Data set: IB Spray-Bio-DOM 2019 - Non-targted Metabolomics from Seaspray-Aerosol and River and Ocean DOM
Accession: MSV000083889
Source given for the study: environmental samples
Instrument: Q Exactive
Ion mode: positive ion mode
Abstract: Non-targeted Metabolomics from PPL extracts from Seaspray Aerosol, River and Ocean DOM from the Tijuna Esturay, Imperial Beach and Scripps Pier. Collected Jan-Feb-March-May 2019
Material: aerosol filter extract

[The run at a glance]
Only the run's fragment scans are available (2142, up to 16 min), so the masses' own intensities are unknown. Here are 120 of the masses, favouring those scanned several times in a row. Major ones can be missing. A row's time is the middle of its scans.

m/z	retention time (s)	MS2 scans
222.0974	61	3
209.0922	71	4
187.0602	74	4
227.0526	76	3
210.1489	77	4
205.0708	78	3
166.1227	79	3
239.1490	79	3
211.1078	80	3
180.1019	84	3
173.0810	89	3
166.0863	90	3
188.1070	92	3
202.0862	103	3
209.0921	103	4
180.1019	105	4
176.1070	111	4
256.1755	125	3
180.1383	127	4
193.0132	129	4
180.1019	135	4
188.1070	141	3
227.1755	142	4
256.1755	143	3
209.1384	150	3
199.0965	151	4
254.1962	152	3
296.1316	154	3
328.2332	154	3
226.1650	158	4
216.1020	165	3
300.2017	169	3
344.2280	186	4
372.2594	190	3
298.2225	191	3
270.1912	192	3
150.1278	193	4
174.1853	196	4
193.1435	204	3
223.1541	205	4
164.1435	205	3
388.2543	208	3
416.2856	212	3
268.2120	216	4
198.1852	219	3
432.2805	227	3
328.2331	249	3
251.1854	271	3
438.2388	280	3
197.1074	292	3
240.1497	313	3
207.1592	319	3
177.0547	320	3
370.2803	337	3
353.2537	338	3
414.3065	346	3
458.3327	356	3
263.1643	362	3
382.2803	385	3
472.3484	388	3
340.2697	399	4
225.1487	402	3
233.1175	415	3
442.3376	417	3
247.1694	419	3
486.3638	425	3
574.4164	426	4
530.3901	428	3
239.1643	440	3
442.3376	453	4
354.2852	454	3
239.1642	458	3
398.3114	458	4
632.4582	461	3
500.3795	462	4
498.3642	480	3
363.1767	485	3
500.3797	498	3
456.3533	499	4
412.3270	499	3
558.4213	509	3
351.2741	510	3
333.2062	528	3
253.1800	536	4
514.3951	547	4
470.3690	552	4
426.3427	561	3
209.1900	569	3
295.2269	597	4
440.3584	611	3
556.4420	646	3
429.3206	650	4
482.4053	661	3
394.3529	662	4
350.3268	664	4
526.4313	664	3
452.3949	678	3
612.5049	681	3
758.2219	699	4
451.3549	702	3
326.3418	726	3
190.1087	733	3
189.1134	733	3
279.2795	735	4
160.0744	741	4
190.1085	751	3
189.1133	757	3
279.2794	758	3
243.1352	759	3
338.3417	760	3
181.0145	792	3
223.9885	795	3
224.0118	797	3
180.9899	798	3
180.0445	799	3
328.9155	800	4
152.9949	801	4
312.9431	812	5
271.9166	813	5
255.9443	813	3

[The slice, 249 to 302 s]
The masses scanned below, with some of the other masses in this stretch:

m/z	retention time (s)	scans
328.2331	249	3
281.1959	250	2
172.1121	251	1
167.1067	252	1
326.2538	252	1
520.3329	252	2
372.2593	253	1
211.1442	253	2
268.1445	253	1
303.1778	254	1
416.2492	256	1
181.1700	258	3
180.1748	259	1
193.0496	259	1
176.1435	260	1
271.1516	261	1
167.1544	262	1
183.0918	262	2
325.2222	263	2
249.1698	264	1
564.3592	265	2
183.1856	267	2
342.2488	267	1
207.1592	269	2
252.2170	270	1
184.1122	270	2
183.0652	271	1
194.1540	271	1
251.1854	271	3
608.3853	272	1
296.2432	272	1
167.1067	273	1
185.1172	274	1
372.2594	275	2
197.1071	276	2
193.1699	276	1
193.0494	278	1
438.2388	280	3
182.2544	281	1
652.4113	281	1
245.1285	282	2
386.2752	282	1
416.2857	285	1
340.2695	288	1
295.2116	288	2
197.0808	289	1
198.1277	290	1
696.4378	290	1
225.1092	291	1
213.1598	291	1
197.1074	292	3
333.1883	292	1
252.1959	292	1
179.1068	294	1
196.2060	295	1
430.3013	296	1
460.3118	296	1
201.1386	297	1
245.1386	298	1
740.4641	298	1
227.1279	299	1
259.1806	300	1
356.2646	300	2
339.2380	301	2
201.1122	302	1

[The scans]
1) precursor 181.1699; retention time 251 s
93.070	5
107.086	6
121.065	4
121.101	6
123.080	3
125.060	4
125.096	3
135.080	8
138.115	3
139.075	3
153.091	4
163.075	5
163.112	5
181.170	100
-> Ion formula probably C11H21N2+.

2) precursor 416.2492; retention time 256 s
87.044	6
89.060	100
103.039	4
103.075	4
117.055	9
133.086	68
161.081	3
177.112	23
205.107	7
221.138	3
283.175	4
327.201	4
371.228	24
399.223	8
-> Likely formula C17H34O10 ([M+NH4]+, ion C17H38NO10+).
Peak formulas, by exact mass:
87.044 C4H7O2+
89.060 C4H9O2+
103.075 C5H11O2+
117.055 C5H9O3+
133.086 C6H13O3+
177.112 C8H17O4+
205.107 C9H17O5+
371.228 C16H35O9+
399.223 C17H35O10+
Possible structures for C17H34O10 [M+NH4]+ (probability):
O=COCCOCCOCCOCCOCCOCCOCCOCCO (in silico) (0.20)
not listed (0.80)

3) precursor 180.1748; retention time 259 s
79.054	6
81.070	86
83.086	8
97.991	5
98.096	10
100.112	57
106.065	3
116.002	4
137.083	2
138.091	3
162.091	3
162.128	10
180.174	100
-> Ion formula C12H22N+; adduct and structure open.
Peak formulas, by exact mass:
79.054 C6H7+
81.070 C6H9+
83.086 C6H11+
98.096 C6H12N+
100.112 C6H14N+
180.174 C12H22N+ (precursor)

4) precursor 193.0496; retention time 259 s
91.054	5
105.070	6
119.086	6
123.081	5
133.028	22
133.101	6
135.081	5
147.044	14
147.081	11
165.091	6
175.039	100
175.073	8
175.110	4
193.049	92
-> Ion formula C10H9O4+; adduct and structure open.
Peak formulas, by exact mass:
91.054 C7H7+
105.070 C8H9+
133.028 C8H5O2+
147.044 C9H7O2+
175.039 C10H7O3+
193.049 C10H9O4+ (precursor)

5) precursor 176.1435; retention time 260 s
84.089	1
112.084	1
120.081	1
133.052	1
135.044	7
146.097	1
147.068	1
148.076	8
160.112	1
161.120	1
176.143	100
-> Ion formula C12H18N+; adduct and structure open.

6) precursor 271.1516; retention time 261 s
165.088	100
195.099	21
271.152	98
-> Likely formula C12H24O5 ([M+Na]+, ion C12H24NaO5+). Another ion of the same compound would help confirm this.
Peak formulas, by exact mass:
165.088 C8H14NaO2+
195.099 C9H16NaO3+
271.152 C12H24NaO5+ (precursor)

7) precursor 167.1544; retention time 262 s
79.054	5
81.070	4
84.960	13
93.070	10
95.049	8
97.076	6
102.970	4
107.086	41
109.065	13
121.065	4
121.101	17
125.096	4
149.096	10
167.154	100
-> Ion formula probably C10H19N2+. This spectrum alone may not be enough to confirm it.
Peak formulas, by exact mass:
79.054 C6H7+
81.070 C6H9+
93.070 C7H9+
97.076 C5H9N2+
107.086 C8H11+
121.101 C9H13+
167.154 C10H19N2+ (precursor)

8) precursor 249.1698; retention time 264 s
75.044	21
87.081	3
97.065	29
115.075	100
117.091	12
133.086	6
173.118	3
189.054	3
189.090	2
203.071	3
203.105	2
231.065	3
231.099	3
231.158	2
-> Appears at about the same time as scan 6, and together they fit one molecule, C12H24O5, as [M+Na]+ there and [M+H]+ here. The ion is then C12H25O5+.
Peak formulas, by exact mass:
75.044 C3H7O2+
97.065 C6H9O+
115.075 C6H11O2+
117.091 C6H13O2+
133.086 C6H13O3+

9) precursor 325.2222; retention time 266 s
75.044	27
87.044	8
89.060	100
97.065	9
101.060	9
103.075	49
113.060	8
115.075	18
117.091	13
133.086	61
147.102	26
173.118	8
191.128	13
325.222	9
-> Likely formula C15H32O7 ([M+H]+, ion C15H33O7+).
Peak formulas, by exact mass:
75.044 C3H7O2+
87.044 C4H7O2+
89.060 C4H9O2+
97.065 C6H9O+
101.060 C5H9O2+
103.075 C5H11O2+
113.060 C6H9O2+
115.075 C6H11O2+
117.091 C6H13O2+
133.086 C6H13O3+
147.102 C7H15O3+
173.118 C9H17O3+
191.128 C9H19O4+
325.222 C15H33O7+ (precursor)

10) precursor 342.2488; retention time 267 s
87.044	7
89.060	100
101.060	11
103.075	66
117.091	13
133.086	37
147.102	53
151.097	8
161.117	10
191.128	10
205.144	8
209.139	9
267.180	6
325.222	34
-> Comes out with scan 9, and together they fit one molecule, C15H32O7, as [M+H]+ there and [M+NH4]+ here. The ion is then C15H36NO7+.
Peak formulas, by exact mass:
87.044 C4H7O2+
89.060 C4H9O2+
101.060 C5H9O2+
103.075 C5H11O2+
117.091 C6H13O2+
133.086 C6H13O3+
147.102 C7H15O3+
151.097 C6H15O4+
161.117 C8H17O3+
209.139 C9H21O5+
267.180 C12H27O6+
325.222 C15H33O7+

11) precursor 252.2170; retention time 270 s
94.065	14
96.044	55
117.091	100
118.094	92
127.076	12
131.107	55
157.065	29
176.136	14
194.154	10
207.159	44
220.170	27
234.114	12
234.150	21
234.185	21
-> Ion formula probably C12H30NO4+. This scan alone may not settle the call.

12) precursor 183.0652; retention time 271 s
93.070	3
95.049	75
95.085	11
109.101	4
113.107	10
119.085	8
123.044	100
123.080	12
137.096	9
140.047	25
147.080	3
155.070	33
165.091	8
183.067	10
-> Likely formula C9H10O4 ([M+H]+, ion C9H11O4+).
Peak formulas, by exact mass:
95.049 C6H7O+
95.085 C7H11+
123.044 C7H7O2+
140.047 C7H8O3+•
155.070 C8H11O3+
183.067 C9H11O4+ (precursor)
Possible structures for C9H10O4 [M+H]+ (probability):
Syringaldehyde, COc1cc(C=O)cc(OC)c1O (0.28)
5-hydroxy-2,4-dimethoxybenzaldehyde, COc1cc(OC)c(C=O)cc1O (0.03)
4-hydroxy-2,5-dimethoxybenzaldehyde, COc1cc(C=O)c(OC)cc1O (0.03)
not listed (0.66)

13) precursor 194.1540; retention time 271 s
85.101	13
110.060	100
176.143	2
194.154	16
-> Likely formula C12H19NO ([M+H]+, ion C12H20NO+). Class: Organonitrogen compounds.
Peak formulas, by exact mass:
85.101 C6H13+
110.060 C6H8NO+
194.154 C12H20NO+ (precursor)

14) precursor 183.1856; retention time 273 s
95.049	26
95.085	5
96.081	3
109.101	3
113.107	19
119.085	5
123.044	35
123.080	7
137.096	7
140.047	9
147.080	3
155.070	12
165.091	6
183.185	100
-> Ion formula probably C11H23N2+. This spectrum alone may not be enough to confirm it.

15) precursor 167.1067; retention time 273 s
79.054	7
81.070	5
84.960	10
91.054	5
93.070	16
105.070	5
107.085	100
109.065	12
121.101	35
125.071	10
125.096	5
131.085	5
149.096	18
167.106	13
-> Ion formula C10H15O2+; adduct and structure open.
Peak formulas, by exact mass:
79.054 C6H7+
81.070 C6H9+
91.054 C7H7+
93.070 C7H9+
105.070 C8H9+
107.085 C8H11+
109.065 C7H9O+
121.101 C9H13+
125.096 C8H13O+
131.085 C10H11+
149.096 C10H13O+
167.106 C10H15O2+ (precursor)

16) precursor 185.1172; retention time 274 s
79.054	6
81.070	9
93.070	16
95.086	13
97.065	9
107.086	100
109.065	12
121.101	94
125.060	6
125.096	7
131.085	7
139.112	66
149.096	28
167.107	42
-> Ion formula C10H17O3+; adduct and structure open.
Peak formulas, by exact mass:
79.054 C6H7+
81.070 C6H9+
93.070 C7H9+
95.086 C7H11+
97.065 C6H9O+
107.086 C8H11+
109.065 C7H9O+
121.101 C9H13+
125.060 C7H9O2+
125.096 C8H13O+
131.085 C10H11+
139.112 C9H15O+
149.096 C10H13O+
167.107 C10H15O2+

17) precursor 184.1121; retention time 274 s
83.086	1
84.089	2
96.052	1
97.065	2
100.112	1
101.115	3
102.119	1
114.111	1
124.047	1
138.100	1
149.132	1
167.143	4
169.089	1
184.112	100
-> Unassigned.

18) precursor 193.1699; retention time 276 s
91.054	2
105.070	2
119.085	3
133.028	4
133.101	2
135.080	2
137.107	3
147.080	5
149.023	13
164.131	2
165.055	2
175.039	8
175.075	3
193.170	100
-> Ion formula probably C12H21N2+. Another ion of the same compound would help confirm this.

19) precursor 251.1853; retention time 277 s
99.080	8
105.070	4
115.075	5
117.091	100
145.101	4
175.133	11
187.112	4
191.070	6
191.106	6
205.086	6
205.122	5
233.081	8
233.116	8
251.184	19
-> Likely formula C12H26O5 ([M+H]+, ion C12H27O5+). Class: Organooxygen compounds.
Peak formulas, by exact mass:
99.080 C6H11O+
105.070 C8H9+
115.075 C6H11O2+
117.091 C6H13O2+
175.133 C9H19O3+
251.184 C12H27O5+ (precursor)

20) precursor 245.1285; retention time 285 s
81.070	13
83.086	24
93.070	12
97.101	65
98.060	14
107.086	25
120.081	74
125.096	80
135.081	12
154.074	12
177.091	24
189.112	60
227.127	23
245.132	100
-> Tentative formulas, best first: C14H17N2O2+, score 0.55. Assuming C14H17N2O2+: fragments: 177.091 C11H13O2+, 135.081 C9H11O+, 125.096 C8H13O+, 120.081 C8H10N+, 107.086 C8H11+, 98.060 C5H8NO+, 97.101 C7H13+, 93.070 C7H9+, 83.086 C6H11+, 81.070 C6H9+.

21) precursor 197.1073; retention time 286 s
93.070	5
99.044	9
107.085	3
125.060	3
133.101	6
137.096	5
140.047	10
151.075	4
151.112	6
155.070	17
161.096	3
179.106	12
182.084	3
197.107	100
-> Low-mass fragments fit 133.101 C10H13+, 107.085 C8H11+, 93.070 C7H9+.

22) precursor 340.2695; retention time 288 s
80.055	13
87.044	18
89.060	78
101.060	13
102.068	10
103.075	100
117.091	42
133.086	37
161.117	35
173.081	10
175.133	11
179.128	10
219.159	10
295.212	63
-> Ion formula probably C16H38NO6+.
Peak formulas, by exact mass:
87.044 C4H7O2+
89.060 C4H9O2+
101.060 C5H9O2+
103.075 C5H11O2+
117.091 C6H13O2+
133.086 C6H13O3+
161.117 C8H17O3+
173.081 C8H13O4+
175.133 C9H19O3+
179.128 C8H19O4+
295.212 C14H31O6+
Possible structures for C16H34O6 [M+NH4]+ (probability):
CC(C)OCCOCCOCCOCCOCCOC(C)C (0.10)
not listed (0.90)

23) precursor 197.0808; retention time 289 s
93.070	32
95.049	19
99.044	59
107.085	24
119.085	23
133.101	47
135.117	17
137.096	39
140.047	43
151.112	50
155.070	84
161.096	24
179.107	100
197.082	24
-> Ion formula C10H13O4+; adduct and structure open.
Peak formulas, by exact mass:
93.070 C7H9+
95.049 C6H7O+
99.044 C5H7O2+
107.085 C8H11+
119.085 C9H11+
140.047 C7H8O3+•
155.070 C8H11O3+
197.082 C10H13O4+ (precursor)

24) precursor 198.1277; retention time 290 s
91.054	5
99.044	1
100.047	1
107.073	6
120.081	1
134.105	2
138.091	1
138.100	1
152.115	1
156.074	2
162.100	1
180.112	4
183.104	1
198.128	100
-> Ion formula C14H16N+; adduct and structure open.

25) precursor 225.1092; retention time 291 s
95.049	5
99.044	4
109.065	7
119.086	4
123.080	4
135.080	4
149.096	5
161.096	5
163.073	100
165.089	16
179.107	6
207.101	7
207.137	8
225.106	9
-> Ion formula probably C10H18NaO4+. This spectrum alone may not be enough to confirm it.
Peak formulas, by exact mass:
95.049 C6H7O+
99.044 C5H7O2+
109.065 C7H9O+
119.086 C9H11+
123.080 C8H11O+
135.080 C9H11O+
149.096 C10H13O+
163.073 C8H12NaO2+
165.089 C8H14NaO2+

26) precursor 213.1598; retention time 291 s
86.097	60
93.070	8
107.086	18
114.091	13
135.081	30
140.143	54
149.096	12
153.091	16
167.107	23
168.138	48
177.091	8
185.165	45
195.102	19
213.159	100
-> Ion formula probably C11H21N2O2+. Class: Carboxylic acids and derivatives.
Peak formulas, by exact mass:
86.097 C5H12N+
93.070 C7H9+
107.086 C8H11+
114.091 C6H12NO+
135.081 C9H11O+
140.143 C9H18N+
149.096 C10H13O+
153.091 C9H13O2+
167.107 C10H15O2+
168.138 C10H18NO+
185.165 C10H21N2O+
213.159 C11H21N2O2+ (precursor)

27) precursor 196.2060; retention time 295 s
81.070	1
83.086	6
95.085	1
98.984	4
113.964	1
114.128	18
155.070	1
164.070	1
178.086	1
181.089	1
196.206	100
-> [M+H]+ of C13H25N; a weak lead is N,N-Dicyclohexylmethylamine, CN(C1CCCCC1)C1CCCCC1 or something close to it.
Peak formulas, by exact mass:
81.070 C6H9+
83.086 C6H11+
114.128 C7H16N+
196.206 C13H26N+ (precursor)
Possible structures for C13H25N [M+H]+ (probability):
N,N-Dicyclohexylmethylamine, CN(C1CCCCC1)C1CCCCC1 (0.27)
N-hept-6-enylcyclohexanamine, C=CCCCCCNC1CCCCC1 (0.07)
not listed (0.66)

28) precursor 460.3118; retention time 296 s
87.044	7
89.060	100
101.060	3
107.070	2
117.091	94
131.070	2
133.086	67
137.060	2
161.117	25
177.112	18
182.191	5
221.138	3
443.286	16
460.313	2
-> Likely PEG-10EO, CCOCCOCCOCCOCCOCCOCCOCCOCCOCCO (C20H42O10, [M+NH4]+). Class: Organooxygen compounds.
Peak formulas, by exact mass:
87.044 C4H7O2+
89.060 C4H9O2+
117.091 C6H13O2+
133.086 C6H13O3+
161.117 C8H17O3+
177.112 C8H17O4+
182.191 C12H24N+
443.286 C20H43O10+
460.313 C20H46NO10+ (precursor)
Possible structures for C20H42O10 [M+NH4]+ (probability):
PEG-10EO, CCOCCOCCOCCOCCOCCOCCOCCOCCOCCO (0.72)
not listed (0.28)

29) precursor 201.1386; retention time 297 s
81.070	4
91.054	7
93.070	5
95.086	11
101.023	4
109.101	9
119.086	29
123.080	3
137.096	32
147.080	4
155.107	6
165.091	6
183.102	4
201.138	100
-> Ion formula probably C13H17N2+.
Peak formulas, by exact mass:
81.070 C6H9+
91.054 C7H7+
93.070 C7H9+
95.086 C7H11+
109.101 C8H13+
119.086 C9H11+
201.138 C13H17N2+ (precursor)

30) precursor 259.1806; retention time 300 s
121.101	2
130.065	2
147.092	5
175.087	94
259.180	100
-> Likely formula C16H22N2O ([M+H]+, ion C16H23N2O+).
Peak formulas, by exact mass:
147.092 C9H11N2+
175.087 C10H11N2O+
259.180 C16H23N2O+ (precursor)

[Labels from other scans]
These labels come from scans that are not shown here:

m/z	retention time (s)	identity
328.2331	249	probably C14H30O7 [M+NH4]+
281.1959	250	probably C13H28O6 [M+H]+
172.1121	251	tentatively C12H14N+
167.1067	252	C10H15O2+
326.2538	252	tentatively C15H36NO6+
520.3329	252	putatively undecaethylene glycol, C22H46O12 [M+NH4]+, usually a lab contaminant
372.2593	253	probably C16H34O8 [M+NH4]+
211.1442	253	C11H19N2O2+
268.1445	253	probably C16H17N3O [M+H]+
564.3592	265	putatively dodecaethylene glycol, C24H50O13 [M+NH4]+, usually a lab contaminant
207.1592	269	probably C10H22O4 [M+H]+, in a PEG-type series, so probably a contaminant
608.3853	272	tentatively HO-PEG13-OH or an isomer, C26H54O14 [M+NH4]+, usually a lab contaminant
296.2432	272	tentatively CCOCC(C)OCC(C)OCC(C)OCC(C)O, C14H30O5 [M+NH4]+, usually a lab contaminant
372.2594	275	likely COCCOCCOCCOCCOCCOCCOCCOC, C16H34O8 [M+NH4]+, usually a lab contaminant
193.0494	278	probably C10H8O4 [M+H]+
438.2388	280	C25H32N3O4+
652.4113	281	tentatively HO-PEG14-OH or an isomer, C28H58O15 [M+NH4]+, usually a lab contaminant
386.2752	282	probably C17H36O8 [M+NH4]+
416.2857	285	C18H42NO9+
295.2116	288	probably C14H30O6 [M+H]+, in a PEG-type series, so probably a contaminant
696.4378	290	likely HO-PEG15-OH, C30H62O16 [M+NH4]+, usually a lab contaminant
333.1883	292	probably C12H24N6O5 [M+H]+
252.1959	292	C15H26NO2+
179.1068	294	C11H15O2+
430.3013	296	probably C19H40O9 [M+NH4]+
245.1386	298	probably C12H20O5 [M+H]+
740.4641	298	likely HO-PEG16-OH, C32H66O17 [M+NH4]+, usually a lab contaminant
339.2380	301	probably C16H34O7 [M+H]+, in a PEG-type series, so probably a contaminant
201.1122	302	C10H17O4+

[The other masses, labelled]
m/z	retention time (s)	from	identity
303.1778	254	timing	probably [M+Na]+ of the molecule that gives 281.1959 (C13H28O6)
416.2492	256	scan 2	probably C17H34O10 [M+NH4]+
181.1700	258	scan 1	tentatively C11H21N2+
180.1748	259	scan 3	C12H22N+
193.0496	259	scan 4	C10H9O4+
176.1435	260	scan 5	probably C12H18N+
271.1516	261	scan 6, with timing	probably [M+Na]+ of the molecule that gives 249.1698 (C12H24O5)
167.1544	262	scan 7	tentatively C10H19N2+
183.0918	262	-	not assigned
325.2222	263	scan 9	probably C15H32O7 [M+H]+
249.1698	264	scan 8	probably C12H24O5 [M+H]+
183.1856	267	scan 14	tentatively C11H23N2+
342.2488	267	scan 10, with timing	probably [M+NH4]+ of the molecule that gives 325.2222 (C15H32O7)
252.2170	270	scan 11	tentatively C12H30NO4+
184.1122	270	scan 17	not assigned
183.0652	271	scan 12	probably C9H10O4 [M+H]+
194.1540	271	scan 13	probably C12H19NO [M+H]+
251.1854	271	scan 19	probably C12H26O5 [M+H]+, in a PEG-type series, so probably a contaminant
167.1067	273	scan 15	C10H15O2+
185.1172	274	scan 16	C10H17O3+
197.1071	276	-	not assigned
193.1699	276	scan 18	tentatively C12H21N2+
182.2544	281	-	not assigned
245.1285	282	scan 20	not assigned
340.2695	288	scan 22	tentatively C16H38NO6+
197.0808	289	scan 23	C10H13O4+
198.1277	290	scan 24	probably C14H16N+
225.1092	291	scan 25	tentatively C10H18NaO4+
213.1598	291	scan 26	tentatively C11H21N2O2+
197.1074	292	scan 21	not assigned
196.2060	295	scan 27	tentatively N,N-Dicyclohexylmethylamine or an isomer, C13H25N [M+H]+, usually a lab contaminant
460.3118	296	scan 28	likely PEG-10EO, C20H42O10 [M+NH4]+, usually a lab contaminant
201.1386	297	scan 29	tentatively C13H17N2+
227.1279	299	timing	probably [M+H-H2O]+ of the molecule that gives 245.1386 (C12H20O5)
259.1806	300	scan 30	probably C16H22N2O [M+H]+
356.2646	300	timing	probably [M+NH4]+ of the molecule that gives 339.2380 (C16H34O7), in a PEG-type series, so probably a contaminant

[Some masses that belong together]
- At 250 s, 2 masses probably come from one molecule, C13H28O6: 281.1959 [M+H]+ and 303.1778 [M+Na]+.
- At 263 s, 2 masses probably come from one molecule, C15H32O7: 325.2222 [M+H]+ and 342.2488 [M+NH4]+.
- At 264 s, 2 masses probably come from one molecule, C12H24O5: 249.1698 [M+H]+ and 271.1516 [M+Na]+.
- At 298 s, 2 masses probably come from one molecule, C12H20O5: 245.1386 [M+H]+ and 227.1279 [M+H-H2O]+.
- At 301 s, 2 masses probably come from one molecule, C16H34O7, in a PEG-type series, so probably a contaminant: 339.2380 [M+H]+ and 356.2646 [M+NH4]+.